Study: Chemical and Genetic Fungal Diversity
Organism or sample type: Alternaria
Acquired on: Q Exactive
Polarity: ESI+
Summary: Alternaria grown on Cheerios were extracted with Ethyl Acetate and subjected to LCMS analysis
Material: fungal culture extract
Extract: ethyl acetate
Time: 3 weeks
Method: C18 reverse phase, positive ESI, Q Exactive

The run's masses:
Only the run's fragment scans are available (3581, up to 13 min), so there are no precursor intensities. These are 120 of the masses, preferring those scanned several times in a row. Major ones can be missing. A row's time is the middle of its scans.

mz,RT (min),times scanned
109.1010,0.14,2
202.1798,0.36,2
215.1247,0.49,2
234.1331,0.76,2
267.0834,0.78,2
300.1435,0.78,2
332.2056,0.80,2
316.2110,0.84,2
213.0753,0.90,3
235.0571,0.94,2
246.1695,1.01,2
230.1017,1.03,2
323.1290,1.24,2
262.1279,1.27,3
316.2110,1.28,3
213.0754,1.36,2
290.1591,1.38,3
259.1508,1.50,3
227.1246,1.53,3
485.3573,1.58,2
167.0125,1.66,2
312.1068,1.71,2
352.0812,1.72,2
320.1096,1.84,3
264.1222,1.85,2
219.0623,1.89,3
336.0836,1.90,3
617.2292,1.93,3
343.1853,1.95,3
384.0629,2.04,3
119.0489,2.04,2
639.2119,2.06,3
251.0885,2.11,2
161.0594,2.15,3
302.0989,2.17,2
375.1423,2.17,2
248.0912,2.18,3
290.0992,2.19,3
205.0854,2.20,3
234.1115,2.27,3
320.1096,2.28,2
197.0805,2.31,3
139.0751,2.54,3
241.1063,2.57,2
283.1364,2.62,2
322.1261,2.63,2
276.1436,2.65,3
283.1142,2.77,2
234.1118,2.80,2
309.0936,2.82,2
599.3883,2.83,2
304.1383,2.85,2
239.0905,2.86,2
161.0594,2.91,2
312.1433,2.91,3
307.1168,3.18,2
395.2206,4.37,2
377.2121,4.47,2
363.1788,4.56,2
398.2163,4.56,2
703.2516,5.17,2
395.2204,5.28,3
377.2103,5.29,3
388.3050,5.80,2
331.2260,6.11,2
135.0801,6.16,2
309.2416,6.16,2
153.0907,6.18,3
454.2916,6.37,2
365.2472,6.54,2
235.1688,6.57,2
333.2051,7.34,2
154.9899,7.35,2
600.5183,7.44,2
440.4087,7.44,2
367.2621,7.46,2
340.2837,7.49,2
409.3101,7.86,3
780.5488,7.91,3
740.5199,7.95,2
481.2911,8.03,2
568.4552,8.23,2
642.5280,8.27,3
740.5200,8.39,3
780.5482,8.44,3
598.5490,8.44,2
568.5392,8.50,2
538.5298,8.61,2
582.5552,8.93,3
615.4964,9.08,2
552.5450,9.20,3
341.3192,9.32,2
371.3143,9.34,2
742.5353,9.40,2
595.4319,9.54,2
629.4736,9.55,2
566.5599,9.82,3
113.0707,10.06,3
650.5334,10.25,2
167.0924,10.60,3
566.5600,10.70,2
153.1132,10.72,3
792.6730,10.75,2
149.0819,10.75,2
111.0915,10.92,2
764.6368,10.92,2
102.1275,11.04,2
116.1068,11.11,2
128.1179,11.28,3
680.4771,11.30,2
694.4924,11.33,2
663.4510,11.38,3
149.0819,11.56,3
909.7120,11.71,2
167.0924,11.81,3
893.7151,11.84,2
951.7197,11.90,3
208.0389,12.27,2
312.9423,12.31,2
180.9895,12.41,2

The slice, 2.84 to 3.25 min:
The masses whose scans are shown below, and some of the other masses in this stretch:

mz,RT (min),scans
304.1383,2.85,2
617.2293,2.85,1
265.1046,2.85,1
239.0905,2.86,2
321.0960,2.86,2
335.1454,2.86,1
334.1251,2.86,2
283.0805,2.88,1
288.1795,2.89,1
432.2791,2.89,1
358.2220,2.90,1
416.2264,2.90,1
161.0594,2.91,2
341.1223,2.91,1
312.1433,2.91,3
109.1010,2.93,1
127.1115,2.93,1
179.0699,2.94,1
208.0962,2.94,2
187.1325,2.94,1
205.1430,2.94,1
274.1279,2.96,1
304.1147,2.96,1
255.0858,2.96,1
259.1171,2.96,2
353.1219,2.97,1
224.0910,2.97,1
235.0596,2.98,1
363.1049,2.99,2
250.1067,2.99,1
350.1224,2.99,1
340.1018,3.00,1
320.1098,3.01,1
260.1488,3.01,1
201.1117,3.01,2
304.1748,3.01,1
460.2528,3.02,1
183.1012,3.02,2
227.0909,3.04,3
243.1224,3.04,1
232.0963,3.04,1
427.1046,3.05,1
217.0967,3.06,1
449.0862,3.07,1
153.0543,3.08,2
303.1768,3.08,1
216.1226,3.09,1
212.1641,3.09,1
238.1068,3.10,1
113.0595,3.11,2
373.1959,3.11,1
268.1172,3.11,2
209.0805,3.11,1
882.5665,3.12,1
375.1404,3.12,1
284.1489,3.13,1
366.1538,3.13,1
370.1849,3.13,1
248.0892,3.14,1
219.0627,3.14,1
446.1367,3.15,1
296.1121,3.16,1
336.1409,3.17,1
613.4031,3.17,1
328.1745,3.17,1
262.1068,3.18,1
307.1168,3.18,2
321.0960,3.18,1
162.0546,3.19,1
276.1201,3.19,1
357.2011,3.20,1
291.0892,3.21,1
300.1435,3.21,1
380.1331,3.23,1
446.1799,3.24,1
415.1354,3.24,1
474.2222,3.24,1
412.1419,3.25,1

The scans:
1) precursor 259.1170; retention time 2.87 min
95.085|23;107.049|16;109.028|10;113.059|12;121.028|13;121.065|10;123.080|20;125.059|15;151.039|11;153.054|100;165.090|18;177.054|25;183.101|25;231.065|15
C12H19O6+; most likely C12H18O6 as [M+H]+. No structure assigned. (p = 0.90).
Assigned peaks: 183.101 = C10H15O3+ (loss of C2H4O3); 177.054 = C10H9O3+; 165.090 = C10H13O2+ (loss of C2H6O4); 153.054 = C8H9O3+ (loss of C4H10O3); 125.059 = C7H9O2+ (loss of C5H10O4); 123.080 = C8H11O+ (loss of C4H8O5); 121.065 = C8H9O+ (loss of C4H10O5); 121.028 = C7H5O2+; 113.059 = C6H9O2+ (loss of C6H10O4); 109.028 = C6H5O2+ (loss of C6H14O4); 107.049 = C7H7O+ (loss of C5H12O5); 95.085 = C7H11+ (loss of C5H8O6)
Ranked candidates for C12H18O6 [M+H]+: COC(=O)C1=COC(C)C2C1C(O)C(O)C2(C)O 0.08; COC(=O)C1=COC(O)C2C(C)OC(OC)CC12 (in silico) 0.06; Murranolide A, COC(CC1(OC)C=CC(=O)O1)C1OC1C(C)O 0.04; something else 0.82

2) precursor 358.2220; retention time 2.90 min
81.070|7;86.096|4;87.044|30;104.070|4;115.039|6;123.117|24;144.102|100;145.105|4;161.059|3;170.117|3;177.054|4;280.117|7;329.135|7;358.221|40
Composition C18H32NO6+; not identified further. (p = 0.91).
Assigned peaks: 358.221 = C18H32NO6+ (precursor); 144.102 = C7H14NO2+; 123.117 = C9H15+; 115.039 = C5H7O3+; 104.070 = C4H10NO2+; 87.044 = C4H7O2+; 81.070 = C6H9+

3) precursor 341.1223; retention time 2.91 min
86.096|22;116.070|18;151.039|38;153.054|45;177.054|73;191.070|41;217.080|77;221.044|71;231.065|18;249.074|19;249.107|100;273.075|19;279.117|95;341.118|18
Fragments with one fitting formula: 153.054 C8H9O3+, 116.070 C5H10NO2+, 86.096 C5H12N+.

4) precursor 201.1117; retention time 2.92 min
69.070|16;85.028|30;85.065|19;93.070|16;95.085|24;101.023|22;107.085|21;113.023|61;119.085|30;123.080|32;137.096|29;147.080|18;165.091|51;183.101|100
Composition C10H17O4+; not identified further. (p = 0.99).
Assigned peaks: 183.101 = C10H15O3+ (loss of H2O); 165.091 = C10H13O2+ (loss of 2 H2O); 147.080 = C10H11O+ (loss of 3 H2O); 137.096 = C9H13O+ (loss of CH2O2 + H2O); 123.080 = C8H11O+ (loss of C2H6O3); 119.085 = C9H11+; 113.023 = C5H5O3+ (loss of C5H12O); 107.085 = C8H11+ (loss of C2H6O4); 101.023 = C4H5O3+ (loss of C6H12O); 95.085 = C7H11+ (loss of C3H6O4); 93.070 = C7H9+ (loss of C3H8O4); 85.065 = C5H9O+ (loss of C5H8O3); 85.028 = C4H5O2+ (loss of C6H12O2); 69.070 = C5H9+ (loss of C5H8O4)

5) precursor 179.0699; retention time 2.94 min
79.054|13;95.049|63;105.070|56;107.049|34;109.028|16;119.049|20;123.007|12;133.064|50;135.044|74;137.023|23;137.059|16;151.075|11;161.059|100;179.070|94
Composition C10H11O3+; not identified further. (p = 1.00).
Assigned peaks: 179.070 = C10H11O3+ (precursor); 161.059 = C10H9O2+ (loss of H2O); 151.075 = C9H11O2+ (loss of CO); 137.059 = C8H9O2+ (loss of C2H2O); 137.023 = C7H5O3+ (loss of C3H6); 135.044 = C8H7O2+ (loss of C2H4O); 133.064 = C9H9O+ (loss of CH2O2); 119.049 = C8H7O+ (loss of C2H4O2); 109.028 = C6H5O2+ (loss of C4H6O); 107.049 = C7H7O+ (loss of C3H4O2); 105.070 = C8H9+ (loss of C2H2O3); 95.049 = C6H7O+ (loss of C4H4O2); 79.054 = C6H7+ (loss of C4H4O3)

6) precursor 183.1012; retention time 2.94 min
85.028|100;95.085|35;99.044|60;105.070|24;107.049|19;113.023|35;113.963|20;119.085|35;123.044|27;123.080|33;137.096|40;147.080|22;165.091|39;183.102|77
Composition C10H15O3+; not identified further. (p = 1.00).
Assigned peaks: 183.102 = C10H15O3+ (precursor); 165.091 = C10H13O2+ (loss of H2O); 147.080 = C10H11O+ (loss of 2 H2O); 137.096 = C9H13O+ (loss of CH2O2); 123.080 = C8H11O+ (loss of C2H4O2); 123.044 = C7H7O2+ (loss of C3H8O); 119.085 = C9H11+ (loss of CH2O2 + H2O); 113.023 = C5H5O3+ (loss of C5H10); 107.049 = C7H7O+ (loss of C3H8O2); 105.070 = C8H9+ (loss of C2H6O3); 99.044 = C5H7O2+ (loss of C5H8O); 95.085 = C7H11+ (loss of C3H4O3); 85.028 = C4H5O2+ (loss of C6H10O)

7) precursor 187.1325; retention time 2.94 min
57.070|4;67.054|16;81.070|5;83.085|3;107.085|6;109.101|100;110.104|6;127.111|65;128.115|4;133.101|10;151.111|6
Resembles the [M+H]+ spectrum of 3-hydroxy-8-undecenoic acid (CCC=CCCCCC(O)CC(=O)O, m/z 201.1485); the precursor differs by -CH2. Likely C10H18O3, observed as [M+H]+. Reads as one CH2 fewer (demethylated form or lower homolog). The formula is firmer than the structure.
Assigned peaks: 151.111 = C10H15O+ (loss of 2 H2O); 133.101 = C10H13+ (loss of 3 H2O); 127.111 = C8H15O+ (loss of C2H4O2); 109.101 = C8H13+ (loss of C2H6O3); 107.085 = C8H11+; 83.085 = C6H11+ (loss of C4H8O3); 81.070 = C6H9+ (loss of C4H10O3); 67.054 = C5H7+ (loss of C5H12O3); 57.070 = C4H9+ (loss of C6H10O3)

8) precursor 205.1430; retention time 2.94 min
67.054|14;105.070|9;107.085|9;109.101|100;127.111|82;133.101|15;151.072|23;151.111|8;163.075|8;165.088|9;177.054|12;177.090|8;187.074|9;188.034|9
C10H21O4+; most likely C10H20O4 as [M+H]+. No structure assigned. (p = 0.74).
Assigned peaks: 151.111 = C10H15O+ (loss of 3 H2O); 133.101 = C10H13+; 127.111 = C8H15O+ (loss of C2H6O3); 109.101 = C8H13+; 107.085 = C8H11+; 105.070 = C8H9+; 67.054 = C5H7+
Ranked candidates for C10H20O4 [M+H]+: (2,6-dihydroxy-2-methylheptyl) acetate, CC(=O)OCC(C)(O)CCCC(C)O 0.10; 3,7-dihydroxydecanoic acid, CCCC(O)CCCC(O)CC(=O)O 0.09; something else 0.81

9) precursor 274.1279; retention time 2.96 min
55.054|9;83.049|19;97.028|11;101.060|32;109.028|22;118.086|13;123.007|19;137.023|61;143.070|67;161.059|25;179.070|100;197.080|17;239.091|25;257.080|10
C12H20NO6+; most likely C12H16O6 as [M+NH4]+. No structure assigned. (p = 0.98).
Assigned peaks: 239.091 = C12H15O5+ (loss of H2O + NH3); 197.080 = C10H13O4+ (loss of C2H7NO2); 179.070 = C10H11O3+; 161.059 = C10H9O2+; 143.070 = C7H11O3+ (loss of C5H9NO3); 137.023 = C7H5O3+; 109.028 = C6H5O2+ (loss of C6H15NO4); 101.060 = C5H9O2+ (loss of C7H11NO4); 97.028 = C5H5O2+ (loss of C7H15NO4); 83.049 = C5H7O+ (loss of C7H13NO5); 55.054 = C4H7+

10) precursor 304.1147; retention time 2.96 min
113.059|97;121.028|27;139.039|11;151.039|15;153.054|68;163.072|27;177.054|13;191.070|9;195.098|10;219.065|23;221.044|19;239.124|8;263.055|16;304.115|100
Best ion formula, uncertain: C14H19NNaO5+. (p = 0.83).
Assigned peaks: 304.115 = C14H19NNaO5+ (precursor); 221.044 = C11H9O5+; 219.065 = C12H11O4+; 195.098 = C9H16NaO3+ (loss of C5H3NO2); 191.070 = C11H11O3+ (loss of C3H8NNaO2); 177.054 = C10H9O3+ (loss of C4H10NNaO2); 163.072 = C8H12NaO2+ (loss of C6H7NO3); 153.054 = C8H9O3+ (loss of C6H10NNaO2); 151.039 = C8H7O3+ (loss of C6H12NNaO2); 139.039 = C7H7O3+ (loss of C7H12NNaO2); 121.028 = C7H5O2+ (loss of C7H14NNaO3); 113.059 = C6H9O2+ (loss of C8H10NNaO3)
Ranked candidates for C14H19NO5 [M+Na]+: C=C(C)C(=O)OCCOCCN1C(=O)C(C)=C(C)C1=O 0.38; something else 0.62

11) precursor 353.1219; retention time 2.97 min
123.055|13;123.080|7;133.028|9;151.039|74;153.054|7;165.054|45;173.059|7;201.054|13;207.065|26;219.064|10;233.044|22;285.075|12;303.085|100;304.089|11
Composition C17H21O8+; not identified further. (p = 0.99).
Assigned peaks: 303.085 = C16H15O6+; 285.075 = C16H13O5+; 233.044 = C12H9O5+ (loss of C5H12O3); 219.064 = C12H11O4+ (loss of C5H10O4); 207.065 = C11H11O4+ (loss of C6H10O4); 201.054 = C12H9O3+ (loss of C5H12O5); 173.059 = C11H9O2+ (loss of C6H12O6); 165.054 = C9H9O3+ (loss of C8H12O5); 153.054 = C8H9O3+; 151.039 = C8H7O3+; 133.028 = C8H5O2+; 123.080 = C8H11O+

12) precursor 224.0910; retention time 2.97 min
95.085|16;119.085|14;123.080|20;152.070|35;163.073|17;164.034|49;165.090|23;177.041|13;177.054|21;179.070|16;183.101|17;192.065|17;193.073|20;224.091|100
Best ion formula, uncertain: C11H14NO4+. (p = 0.56).
Assigned peaks: 224.091 = C11H14NO4+ (precursor); 193.073 = C10H11NO3+•; 192.065 = C10H10NO3+ (loss of CH4O); 179.070 = C10H11O3+ (loss of CH3NO); 177.054 = C10H9O3+ (loss of CH5NO); 177.041 = C9H7NO3+•; 165.090 = C10H13O2+ (loss of CHNO2); 164.034 = C8H6NO3+ (loss of C3H8O); 152.070 = C8H10NO2+ (loss of C3H4O2); 123.080 = C8H11O+ (loss of C3H3NO3); 119.085 = C9H11+ (loss of C2H3NO4); 95.085 = C7H11+ (loss of C4H3NO4)

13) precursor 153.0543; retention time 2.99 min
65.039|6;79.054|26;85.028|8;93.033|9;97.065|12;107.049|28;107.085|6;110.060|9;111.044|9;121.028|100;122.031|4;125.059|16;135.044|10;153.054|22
Composition C8H9O3+; not identified further. (p = 1.00).
Assigned peaks: 153.054 = C8H9O3+ (precursor); 135.044 = C8H7O2+ (loss of H2O); 125.059 = C7H9O2+ (loss of CO); 121.028 = C7H5O2+ (loss of CH4O); 111.044 = C6H7O2+ (loss of C2H2O); 107.049 = C7H7O+ (loss of CH2O2); 97.065 = C6H9O+ (loss of C2O2); 93.033 = C6H5O+ (loss of C2H4O2); 85.028 = C4H5O2+ (loss of C4H4O); 79.054 = C6H7+ (loss of C2H2O3); 65.039 = C5H5+ (loss of C3H4O3)

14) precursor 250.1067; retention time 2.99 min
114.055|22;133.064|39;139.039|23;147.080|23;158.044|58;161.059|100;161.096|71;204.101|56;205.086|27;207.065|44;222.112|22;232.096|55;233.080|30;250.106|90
Composition C13H16NO4+; not identified further. (p = 1.00).
Assigned peaks: 250.106 = C13H16NO4+ (precursor); 233.080 = C13H13O4+ (loss of NH3); 232.096 = C13H14NO3+ (loss of H2O); 222.112 = C12H16NO3+ (loss of CO); 207.065 = C11H11O4+ (loss of C2H5N); 205.086 = C12H13O3+ (loss of CH3NO); 204.101 = C12H14NO2+ (loss of CH2O2); 161.096 = C11H13O+ (loss of C2H3NO3); 161.059 = C10H9O2+ (loss of C3H7NO2); 158.044 = C6H8NO4+ (loss of C7H8); 147.080 = C10H11O+ (loss of C3H5NO3); 139.039 = C7H7O3+ (loss of C6H9NO); 133.064 = C9H9O+ (loss of C4H7NO3); 114.055 = C5H8NO2+ (loss of C8H8O2)

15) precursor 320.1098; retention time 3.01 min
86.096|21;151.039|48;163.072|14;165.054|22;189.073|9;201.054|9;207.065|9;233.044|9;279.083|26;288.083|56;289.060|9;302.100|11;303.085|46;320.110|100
Best ion formula, uncertain: C14H19NNaO6+. (p = 0.61).
Assigned peaks: 320.110 = C14H19NNaO6+ (precursor); 302.100 = C14H17NNaO5+ (loss of H2O); 288.083 = C13H15NNaO5+ (loss of CH4O); 279.083 = C12H16NaO6+ (loss of C2H3N); 233.044 = C12H9O5+; 207.065 = C11H11O4+ (loss of C3H8NNaO2); 201.054 = C12H9O3+; 189.073 = C6H14NaO5+ (loss of C8H5NO); 165.054 = C9H9O3+ (loss of C5H10NNaO3); 163.072 = C8H12NaO2+ (loss of C6H7NO4); 151.039 = C8H7O3+ (loss of C6H12NNaO3); 86.096 = C5H12N+

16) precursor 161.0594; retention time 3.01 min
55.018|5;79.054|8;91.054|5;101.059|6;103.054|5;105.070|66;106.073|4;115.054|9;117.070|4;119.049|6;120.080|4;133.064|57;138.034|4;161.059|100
Composition C10H9O2+; not identified further. (p = 1.00).
Assigned peaks: 161.059 = C10H9O2+ (precursor); 133.064 = C9H9O+ (loss of CO); 119.049 = C8H7O+ (loss of C2H2O); 117.070 = C9H9+ (loss of CO2); 115.054 = C9H7+ (loss of CH2O2); 105.070 = C8H9+ (loss of C2O2); 103.054 = C8H7+ (loss of C2H2O2); 91.054 = C7H7+ (loss of C3H2O2); 79.054 = C6H7+ (loss of C4H2O2); 55.018 = C3H3O+ (loss of C7H6O)

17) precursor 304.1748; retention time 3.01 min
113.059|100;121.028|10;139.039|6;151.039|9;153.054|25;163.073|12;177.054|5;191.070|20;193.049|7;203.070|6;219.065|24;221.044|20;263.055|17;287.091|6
Tentatively C=C(C)C(=O)OCCOCCOCCOC(=O)C(=C)C or a related isomer (C14H22O6, [M+NH4]+). (p = 0.51).
Assigned peaks: 191.070 = C11H11O3+; 153.054 = C8H9O3+; 151.039 = C8H7O3+; 139.039 = C7H7O3+; 121.028 = C7H5O2+; 113.059 = C6H9O2+ (loss of C8H17NO4)
Ranked candidates for C14H22O6 [M+NH4]+: C=C(C)C(=O)OCCOCCOCCOC(=O)C(=C)C 0.35; something else 0.65

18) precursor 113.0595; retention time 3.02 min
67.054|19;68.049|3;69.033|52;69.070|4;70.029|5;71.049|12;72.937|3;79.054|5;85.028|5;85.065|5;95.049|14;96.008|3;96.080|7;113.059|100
Composition C6H9O2+; not identified further. May be an in-source fragment. (p = 1.00).
Assigned peaks: 113.059 = C6H9O2+ (precursor); 95.049 = C6H7O+ (loss of H2O); 85.065 = C5H9O+ (loss of CO); 85.028 = C4H5O2+ (loss of C2H4); 71.049 = C4H7O+ (loss of C2H2O); 69.070 = C5H9+ (loss of CO2); 69.033 = C4H5O+ (loss of C2H4O); 67.054 = C5H7+ (loss of CH2O2)

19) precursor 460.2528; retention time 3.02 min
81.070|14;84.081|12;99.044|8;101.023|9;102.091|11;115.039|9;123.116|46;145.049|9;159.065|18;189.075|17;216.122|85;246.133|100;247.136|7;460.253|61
C22H38NO9+; most likely C22H37NO9 as [M+H]+. No structure assigned. (p = 0.86).
Assigned peaks: 460.253 = C22H38NO9+ (precursor); 246.133 = C11H20NO5+; 216.122 = C10H18NO4+; 189.075 = C8H13O5+; 159.065 = C7H11O4+; 145.049 = C6H9O4+; 123.116 = C9H15+; 115.039 = C5H7O3+; 102.091 = C5H12NO+; 101.023 = C4H5O3+; 99.044 = C5H7O2+; 84.081 = C5H10N+; 81.070 = C6H9+
Ranked candidates for C22H37NO9 [M+H]+: COC(=O)CCC(=O)OC1CC(C)(C)N(CCOC(=O)CCC(=O)OCCO)C(C)(C)C1 (in silico) 0.20; something else 0.80

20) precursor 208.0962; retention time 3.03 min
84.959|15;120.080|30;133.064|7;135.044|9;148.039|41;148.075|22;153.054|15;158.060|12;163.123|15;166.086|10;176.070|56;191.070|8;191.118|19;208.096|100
Best ion formula, uncertain: C11H14NO3+. (p = 0.78).
Assigned peaks: 208.096 = C11H14NO3+ (precursor); 191.070 = C11H11O3+ (loss of NH3); 176.070 = C10H10NO2+ (loss of CH4O); 166.086 = C9H12NO2+ (loss of C2H2O); 158.060 = C10H8NO+; 153.054 = C8H9O3+ (loss of C3H5N); 148.075 = C9H10NO+ (loss of C2H4O2); 148.039 = C8H6NO2+ (loss of C3H8O); 135.044 = C8H7O2+ (loss of C3H7NO); 133.064 = C9H9O+ (loss of C2H5NO2); 120.080 = C8H10N+ (loss of C3H4O3)

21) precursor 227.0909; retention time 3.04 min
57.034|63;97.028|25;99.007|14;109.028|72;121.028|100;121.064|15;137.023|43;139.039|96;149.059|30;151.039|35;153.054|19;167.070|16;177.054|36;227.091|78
C11H15O5+; most likely C11H14O5 as [M+H]+. No structure assigned. (p = 0.82).
Assigned peaks: 227.091 = C11H15O5+ (precursor); 177.054 = C10H9O3+; 167.070 = C9H11O3+ (loss of C2H4O2); 153.054 = C8H9O3+ (loss of C3H6O2); 151.039 = C8H7O3+ (loss of C3H8O2); 149.059 = C9H9O2+ (loss of C2H6O3); 139.039 = C7H7O3+ (loss of C4H8O2); 137.023 = C7H5O3+ (loss of C4H10O2); 121.064 = C8H9O+ (loss of C3H6O4); 121.028 = C7H5O2+ (loss of C4H10O3); 109.028 = C6H5O2+ (loss of C5H10O3); 99.007 = C4H3O3+ (loss of C7H12O2); 97.028 = C5H5O2+ (loss of C6H10O3); 57.034 = C3H5O+ (loss of C8H10O4)
Ranked candidates for C11H14O5 [M+H]+: Sarracenin, COC(=O)C1=COC2OC3CC1C2C(C)O3 0.19; COC(=O)C1=COC2OC3OC(C)CC2C13 0.06; (2'-oxodelitpyrone A, CCC(=O)C(O)c1c(OC)cc(=O)oc1C 0.03; something else 0.72

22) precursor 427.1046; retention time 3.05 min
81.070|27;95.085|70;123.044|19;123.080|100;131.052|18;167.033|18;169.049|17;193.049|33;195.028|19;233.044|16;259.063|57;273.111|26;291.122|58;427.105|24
C19H23O9S+; most likely C19H22O9S as [M+H]+. No structure assigned. (p = 0.99). Class: Macrolides and analogues.
Assigned peaks: 427.105 = C19H23O9S+ (precursor); 291.122 = C16H19O5+ (loss of C3H4O4S); 273.111 = C16H17O4+ (loss of C3H6O5S); 259.063 = C11H15O5S+ (loss of C8H8O4); 233.044 = C12H9O5+ (loss of C7H14O4S); 195.028 = C9H7O5+; 193.049 = C10H9O4+; 169.049 = C8H9O4+; 167.033 = C8H7O4+; 131.052 = C6H11OS+; 123.080 = C8H11O+; 123.044 = C7H7O2+; 95.085 = C7H11+; 81.070 = C6H9+
Ranked candidates for C19H22O9S [M+H]+: CC1CCCC(S(=O)CC(=O)C(=O)O)CC(=O)c2c(O)cc(O)cc2CC(=O)O1 (in silico) 0.07; Cyclosulfoxicurvularin, CC1CCCC2C(C(=O)c3c(O)cc(O)cc3CC(=O)O1)C(O)(C(=O)O)C[S+]2[O-] 0.05; something else 0.88

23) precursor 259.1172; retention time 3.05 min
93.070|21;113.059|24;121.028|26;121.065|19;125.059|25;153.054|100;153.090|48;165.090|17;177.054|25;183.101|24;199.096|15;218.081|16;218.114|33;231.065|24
Best ion formula, uncertain: C12H19O6+. (p = 0.83).
Assigned peaks: 199.096 = C10H15O4+ (loss of C2H4O2); 183.101 = C10H15O3+ (loss of C2H4O3); 177.054 = C10H9O3+; 165.090 = C10H13O2+ (loss of C2H6O4); 153.090 = C9H13O2+ (loss of C3H6O4); 153.054 = C8H9O3+ (loss of C4H10O3); 125.059 = C7H9O2+ (loss of C5H10O4); 121.065 = C8H9O+ (loss of C4H10O5); 121.028 = C7H5O2+; 113.059 = C6H9O2+ (loss of C6H10O4); 93.070 = C7H9+ (loss of C5H10O6)
Ranked candidates for C12H18O6 [M+H]+: Trichocladinol H, COC(=O)C12C(C(C)=O)OC(CC(O)C1O)C2C 0.19; 2-[3,5-bis(2-hydroxyethoxy)phenoxy]ethanol, OCCOc1cc(OCCO)cc(OCCO)c1 0.12; COC(=O)CC1CC2OC(CC(=O)OC)CC2O1 0.06; something else 0.63

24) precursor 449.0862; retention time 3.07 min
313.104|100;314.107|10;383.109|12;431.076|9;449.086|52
Appears at about the same time as scan 22, and the two masses fit one molecule, C19H22O9S, as [M+H]+ there and [M+Na]+ here. [M+Na]+ of C19H22O9S; best candidate, uncertain: Cyclosulfoxicurvularin, CC1CCCC2C(C(=O)c3c(O)cc(O)cc3CC(=O)O1)C(O)(C(=O)O)C[S+]2[O-]. (p = 0.68).
Assigned peaks: 449.086 = C19H22NaO9S+ (precursor); 431.076 = C19H20NaO8S+ (loss of H2O); 383.109 = C19H20NaO7+ (loss of H2O2S); 313.104 = C16H18NaO5+ (loss of C3H4O4S)
Ranked candidates for C19H22O9S [M+Na]+: Cyclosulfoxicurvularin, CC1CCCC2C(C(=O)c3c(O)cc(O)cc3CC(=O)O1)C(O)(C(=O)O)C[S+]2[O-] 0.68; CC1CCCC(S(=O)CC(=O)C(=O)O)CC(=O)c2c(O)cc(O)cc2CC(=O)O1 (in silico) 0.03; something else 0.29

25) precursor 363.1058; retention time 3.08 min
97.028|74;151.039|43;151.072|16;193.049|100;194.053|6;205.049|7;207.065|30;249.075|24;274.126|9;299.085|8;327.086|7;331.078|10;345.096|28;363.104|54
Losses from the precursor: H2O to 345.096. Ranked ion formulas (unconfirmed): C18H19O8+, score 0.89. The first would be C18H18O8 as [M+H]+. Under C18H19O8+: fragment formulas: 345.096 C18H17O7+, 327.086 C18H15O6+, 249.075 C13H13O5+, 207.065 C11H11O4+, 205.049 C11H9O4+, 193.049 C10H9O4+, 151.039 C8H7O3+, 97.028 C5H5O2+.

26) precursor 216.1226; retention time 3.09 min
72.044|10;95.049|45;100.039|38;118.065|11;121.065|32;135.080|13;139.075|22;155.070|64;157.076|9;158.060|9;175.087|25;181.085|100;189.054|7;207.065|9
Composition C10H18NO4+; not identified further. (p = 0.99).
Assigned peaks: 181.085 = C10H13O3+ (loss of H2O + NH3); 155.070 = C8H11O3+ (loss of C2H7NO); 139.075 = C8H11O2+ (loss of C2H7NO2); 135.080 = C9H11O+; 121.065 = C8H9O+; 118.065 = C8H8N+; 100.039 = C4H6NO2+ (loss of C6H12O2); 95.049 = C6H7O+ (loss of C4H11NO3); 72.044 = C3H6NO+ (loss of C7H12O3)

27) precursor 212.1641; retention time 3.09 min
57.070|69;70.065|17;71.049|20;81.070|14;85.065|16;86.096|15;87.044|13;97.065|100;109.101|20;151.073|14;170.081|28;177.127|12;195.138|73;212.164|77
Composition C12H22NO2+; not identified further. (p = 0.99).
Assigned peaks: 212.164 = C12H22NO2+ (precursor); 195.138 = C12H19O2+ (loss of NH3); 177.127 = C12H17O+ (loss of H2O + NH3); 109.101 = C8H13+ (loss of C4H9NO2); 97.065 = C6H9O+ (loss of C6H13NO); 87.044 = C4H7O2+ (loss of C8H15N); 86.096 = C5H12N+ (loss of C7H10O2); 85.065 = C5H9O+ (loss of C7H13NO); 81.070 = C6H9+ (loss of C6H13NO2); 71.049 = C4H7O+ (loss of C8H15NO); 70.065 = C4H8N+ (loss of C8H14O2); 57.070 = C4H9+ (loss of C8H13NO2)

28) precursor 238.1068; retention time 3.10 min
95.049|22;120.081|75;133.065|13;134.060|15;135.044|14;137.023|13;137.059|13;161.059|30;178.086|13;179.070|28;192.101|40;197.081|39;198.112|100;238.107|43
Composition C12H16NO4+; not identified further. (p = 0.99).
Assigned peaks: 238.107 = C12H16NO4+ (precursor); 197.081 = C10H13O4+ (loss of C2H3N); 192.101 = C11H14NO2+ (loss of CH2O2); 179.070 = C10H11O3+ (loss of C2H5NO); 178.086 = C10H12NO2+ (loss of C2H4O2); 161.059 = C10H9O2+ (loss of C2H7NO2); 137.059 = C8H9O2+ (loss of C4H7NO2); 137.023 = C7H5O3+ (loss of C5H11NO); 135.044 = C8H7O2+ (loss of C4H9NO2); 134.060 = C8H8NO+ (loss of C4H8O3); 133.065 = C9H9O+ (loss of C3H7NO3); 120.081 = C8H10N+ (loss of C4H6O4); 95.049 = C6H7O+ (loss of C6H9NO3)

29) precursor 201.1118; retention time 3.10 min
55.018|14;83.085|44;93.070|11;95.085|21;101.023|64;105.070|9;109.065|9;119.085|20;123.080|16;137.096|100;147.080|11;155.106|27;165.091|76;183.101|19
Composition C10H17O4+; not identified further. (p = 1.00).
Assigned peaks: 183.101 = C10H15O3+ (loss of H2O); 165.091 = C10H13O2+ (loss of 2 H2O); 155.106 = C9H15O2+ (loss of CH2O2); 147.080 = C10H11O+ (loss of 3 H2O); 137.096 = C9H13O+ (loss of CH2O2 + H2O); 123.080 = C8H11O+ (loss of C2H6O3); 119.085 = C9H11+; 109.065 = C7H9O+ (loss of C3H8O3); 105.070 = C8H9+; 101.023 = C4H5O3+ (loss of C6H12O); 95.085 = C7H11+ (loss of C3H6O4); 93.070 = C7H9+ (loss of C3H8O4); 83.085 = C6H11+ (loss of C4H6O4); 55.018 = C3H3O+ (loss of C7H14O3)

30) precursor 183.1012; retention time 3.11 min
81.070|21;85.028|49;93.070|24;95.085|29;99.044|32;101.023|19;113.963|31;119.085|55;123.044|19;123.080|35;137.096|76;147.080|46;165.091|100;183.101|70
Composition C10H15O3+; not identified further. (p = 1.00).
Assigned peaks: 183.101 = C10H15O3+ (precursor); 165.091 = C10H13O2+ (loss of H2O); 147.080 = C10H11O+ (loss of 2 H2O); 137.096 = C9H13O+ (loss of CH2O2); 123.080 = C8H11O+ (loss of C2H4O2); 123.044 = C7H7O2+ (loss of C3H8O); 119.085 = C9H11+ (loss of CH2O2 + H2O); 101.023 = C4H5O3+ (loss of C6H10); 99.044 = C5H7O2+ (loss of C5H8O); 95.085 = C7H11+ (loss of C3H4O3); 93.070 = C7H9+ (loss of C3H6O3); 85.028 = C4H5O2+ (loss of C6H10O); 81.070 = C6H9+ (loss of C4H6O3)

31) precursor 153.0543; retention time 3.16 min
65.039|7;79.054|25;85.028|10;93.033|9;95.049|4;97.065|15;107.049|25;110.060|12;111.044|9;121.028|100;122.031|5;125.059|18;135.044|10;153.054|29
Composition C8H9O3+; not identified further. (p = 1.00).
Assigned peaks: 153.054 = C8H9O3+ (precursor); 135.044 = C8H7O2+ (loss of H2O); 125.059 = C7H9O2+ (loss of CO); 121.028 = C7H5O2+ (loss of CH4O); 111.044 = C6H7O2+ (loss of C2H2O); 107.049 = C7H7O+ (loss of CH2O2); 97.065 = C6H9O+ (loss of C2O2); 93.033 = C6H5O+ (loss of C2H4O2); 85.028 = C4H5O2+ (loss of C4H4O); 79.054 = C6H7+ (loss of C2H2O3); 65.039 = C5H5+ (loss of C3H4O3)

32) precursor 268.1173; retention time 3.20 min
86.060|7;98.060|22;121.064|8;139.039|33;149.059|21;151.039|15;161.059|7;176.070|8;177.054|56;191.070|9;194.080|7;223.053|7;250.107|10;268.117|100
Composition C13H18NO5+; not identified further. (p = 0.96).
Assigned peaks: 268.117 = C13H18NO5+ (precursor); 250.107 = C13H16NO4+ (loss of H2O); 194.080 = C10H12NO3+ (loss of C3H6O2); 191.070 = C11H11O3+ (loss of C2H7NO2); 177.054 = C10H9O3+ (loss of C3H9NO2); 176.070 = C10H10NO2+ (loss of C3H8O3); 161.059 = C10H9O2+ (loss of C3H9NO3); 151.039 = C8H7O3+ (loss of C5H11NO2); 149.059 = C9H9O2+ (loss of C4H9NO3); 139.039 = C7H7O3+ (loss of C6H11NO2); 121.064 = C8H9O+ (loss of C5H9NO4); 98.060 = C5H8NO+ (loss of C8H10O4); 86.060 = C4H8NO+ (loss of C9H10O4)

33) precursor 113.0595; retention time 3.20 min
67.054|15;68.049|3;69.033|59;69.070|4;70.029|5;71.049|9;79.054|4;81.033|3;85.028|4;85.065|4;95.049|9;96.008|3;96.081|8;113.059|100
Composition C6H9O2+; not identified further. (p = 1.00).
Assigned peaks: 113.059 = C6H9O2+ (precursor); 95.049 = C6H7O+ (loss of H2O); 85.065 = C5H9O+ (loss of CO); 85.028 = C4H5O2+ (loss of C2H4); 81.033 = C5H5O+ (loss of CH4O); 71.049 = C4H7O+ (loss of C2H2O); 69.070 = C5H9+ (loss of CO2); 69.033 = C4H5O+ (loss of C2H4O); 67.054 = C5H7+ (loss of CH2O2)

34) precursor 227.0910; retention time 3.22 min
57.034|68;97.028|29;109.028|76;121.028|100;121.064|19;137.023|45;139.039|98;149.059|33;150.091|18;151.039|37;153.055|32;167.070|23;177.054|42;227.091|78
C11H15O5+; most likely C11H14O5 as [M+H]+. No structure assigned. (p = 0.82).
Assigned peaks: 227.091 = C11H15O5+ (precursor); 177.054 = C10H9O3+; 167.070 = C9H11O3+ (loss of C2H4O2); 153.055 = C8H9O3+ (loss of C3H6O2); 151.039 = C8H7O3+ (loss of C3H8O2); 149.059 = C9H9O2+ (loss of C2H6O3); 139.039 = C7H7O3+ (loss of C4H8O2); 137.023 = C7H5O3+ (loss of C4H10O2); 121.064 = C8H9O+ (loss of C3H6O4); 121.028 = C7H5O2+ (loss of C4H10O3); 109.028 = C6H5O2+ (loss of C5H10O3); 97.028 = C5H5O2+ (loss of C6H10O3); 57.034 = C3H5O+ (loss of C8H10O4)
Ranked candidates for C11H14O5 [M+H]+: Sarracenin, COC(=O)C1=COC2OC3CC1C2C(C)O3 0.20; COC(=O)C1=COC2OC3OC(C)CC2C13 0.06; (2'-oxodelitpyrone A, CCC(=O)C(O)c1c(OC)cc(=O)oc1C 0.03; something else 0.71

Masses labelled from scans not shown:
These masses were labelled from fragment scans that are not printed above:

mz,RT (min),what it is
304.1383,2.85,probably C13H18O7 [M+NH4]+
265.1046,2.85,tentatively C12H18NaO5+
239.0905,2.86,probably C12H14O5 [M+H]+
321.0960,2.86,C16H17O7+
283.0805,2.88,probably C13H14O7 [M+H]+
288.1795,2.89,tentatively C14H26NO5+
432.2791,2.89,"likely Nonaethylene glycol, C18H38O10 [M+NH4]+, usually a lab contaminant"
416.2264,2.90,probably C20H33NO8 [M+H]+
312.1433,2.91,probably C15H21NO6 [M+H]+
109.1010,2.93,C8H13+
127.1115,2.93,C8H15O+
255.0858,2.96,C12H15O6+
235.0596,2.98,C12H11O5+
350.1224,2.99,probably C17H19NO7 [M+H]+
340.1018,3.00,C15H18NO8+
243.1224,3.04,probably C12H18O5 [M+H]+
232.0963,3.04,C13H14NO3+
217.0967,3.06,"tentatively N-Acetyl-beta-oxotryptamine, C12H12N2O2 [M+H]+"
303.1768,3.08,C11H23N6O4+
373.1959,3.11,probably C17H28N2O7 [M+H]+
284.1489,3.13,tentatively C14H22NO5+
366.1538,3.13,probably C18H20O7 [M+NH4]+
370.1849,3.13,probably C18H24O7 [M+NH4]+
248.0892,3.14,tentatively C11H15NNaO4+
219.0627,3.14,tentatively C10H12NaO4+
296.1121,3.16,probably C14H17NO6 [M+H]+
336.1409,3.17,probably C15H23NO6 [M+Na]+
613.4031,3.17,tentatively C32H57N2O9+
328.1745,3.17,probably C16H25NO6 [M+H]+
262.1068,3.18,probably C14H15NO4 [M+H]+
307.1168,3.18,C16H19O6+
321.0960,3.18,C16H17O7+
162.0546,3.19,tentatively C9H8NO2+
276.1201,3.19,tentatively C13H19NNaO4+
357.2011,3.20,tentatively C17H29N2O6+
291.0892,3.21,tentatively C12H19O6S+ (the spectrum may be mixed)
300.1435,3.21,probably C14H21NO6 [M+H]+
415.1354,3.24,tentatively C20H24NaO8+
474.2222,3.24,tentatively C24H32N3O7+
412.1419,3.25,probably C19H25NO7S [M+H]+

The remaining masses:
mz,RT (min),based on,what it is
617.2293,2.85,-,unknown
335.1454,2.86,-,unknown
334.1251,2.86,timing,probably [M+Na]+ of the molecule that gives 312.1433 (C15H21NO6)
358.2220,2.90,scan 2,C18H32NO6+
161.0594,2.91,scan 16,C10H9O2+
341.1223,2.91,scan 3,unknown
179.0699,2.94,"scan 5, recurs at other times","C10H11O3+ (perhaps background, or a peak's tail)"
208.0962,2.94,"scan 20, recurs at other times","tentatively C11H14NO3+ (perhaps background, or a peak's tail)"
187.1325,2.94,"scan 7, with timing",probably [M+H-H2O]+ of the molecule that gives 205.1430 (C10H20O4)
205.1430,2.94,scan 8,probably C10H20O4 [M+H]+
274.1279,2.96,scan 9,probably C12H16O6 [M+NH4]+
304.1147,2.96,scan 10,tentatively C14H19NNaO5+
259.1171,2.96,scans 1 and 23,probably C12H18O6 [M+H]+
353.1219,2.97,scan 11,C17H21O8+
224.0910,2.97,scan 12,tentatively C11H14NO4+
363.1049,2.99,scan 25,unknown
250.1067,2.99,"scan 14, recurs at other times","C13H16NO4+ (perhaps background, or a peak's tail)"
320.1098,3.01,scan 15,tentatively C14H19NNaO6+
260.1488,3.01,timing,probably [M+NH4]+ of the molecule that gives 243.1224 (C12H18O5)
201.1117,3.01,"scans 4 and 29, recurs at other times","C10H17O4+ (perhaps background, or a peak's tail)"
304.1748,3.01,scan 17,"tentatively C=C(C)C(=O)OCCOCCOCCOC(=O)C(=C)C or an isomer, C14H22O6 [M+NH4]+, usually a lab contaminant"
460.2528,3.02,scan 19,probably C22H37NO9 [M+H]+
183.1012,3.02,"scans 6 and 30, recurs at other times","C10H15O3+ (perhaps background, or a peak's tail)"
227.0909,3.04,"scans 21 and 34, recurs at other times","probably C11H14O5 [M+H]+ (perhaps background, or a peak's tail)"
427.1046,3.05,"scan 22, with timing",probably [M+H]+ of the molecule that gives 449.0862 (tentatively Cyclosulfoxicurvularin)
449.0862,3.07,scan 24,"tentatively Cyclosulfoxicurvularin, C19H22O9S [M+Na]+"
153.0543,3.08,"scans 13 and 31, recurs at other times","C8H9O3+ (perhaps background, or a peak's tail)"
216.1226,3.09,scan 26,C10H18NO4+
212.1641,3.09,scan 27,C12H22NO2+
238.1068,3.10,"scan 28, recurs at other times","C12H16NO4+ (perhaps background, or a peak's tail)"
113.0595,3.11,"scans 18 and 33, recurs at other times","C6H9O2+ (perhaps background, or a peak's tail)"
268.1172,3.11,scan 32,C13H18NO5+
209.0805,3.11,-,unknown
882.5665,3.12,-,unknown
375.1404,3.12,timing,probably [M+Na]+ of the molecule that gives 370.1849 (C18H24O7)
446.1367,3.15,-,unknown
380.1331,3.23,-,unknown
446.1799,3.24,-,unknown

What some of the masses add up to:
- At 2.91 min, 2 masses probably come from one molecule, C15H21NO6: 312.1433 [M+H]+ and 334.1251 [M+Na]+.
- At 2.94 min, 2 masses probably come from one molecule, C10H20O4: 205.1430 [M+H]+ and 187.1325 [M+H-H2O]+.
- At 3.04 min, 2 masses probably come from one molecule, C12H18O5: 243.1224 [M+H]+ and 260.1488 [M+NH4]+.
- At 3.07 min, 2 masses probably come from one molecule, tentatively Cyclosulfoxicurvularin (C19H22O9S): 449.0862 [M+Na]+ and 427.1046 [M+H]+.
- At 3.13 min, 2 masses probably come from one molecule, C18H24O7: 370.1849 [M+NH4]+ and 375.1404 [M+Na]+.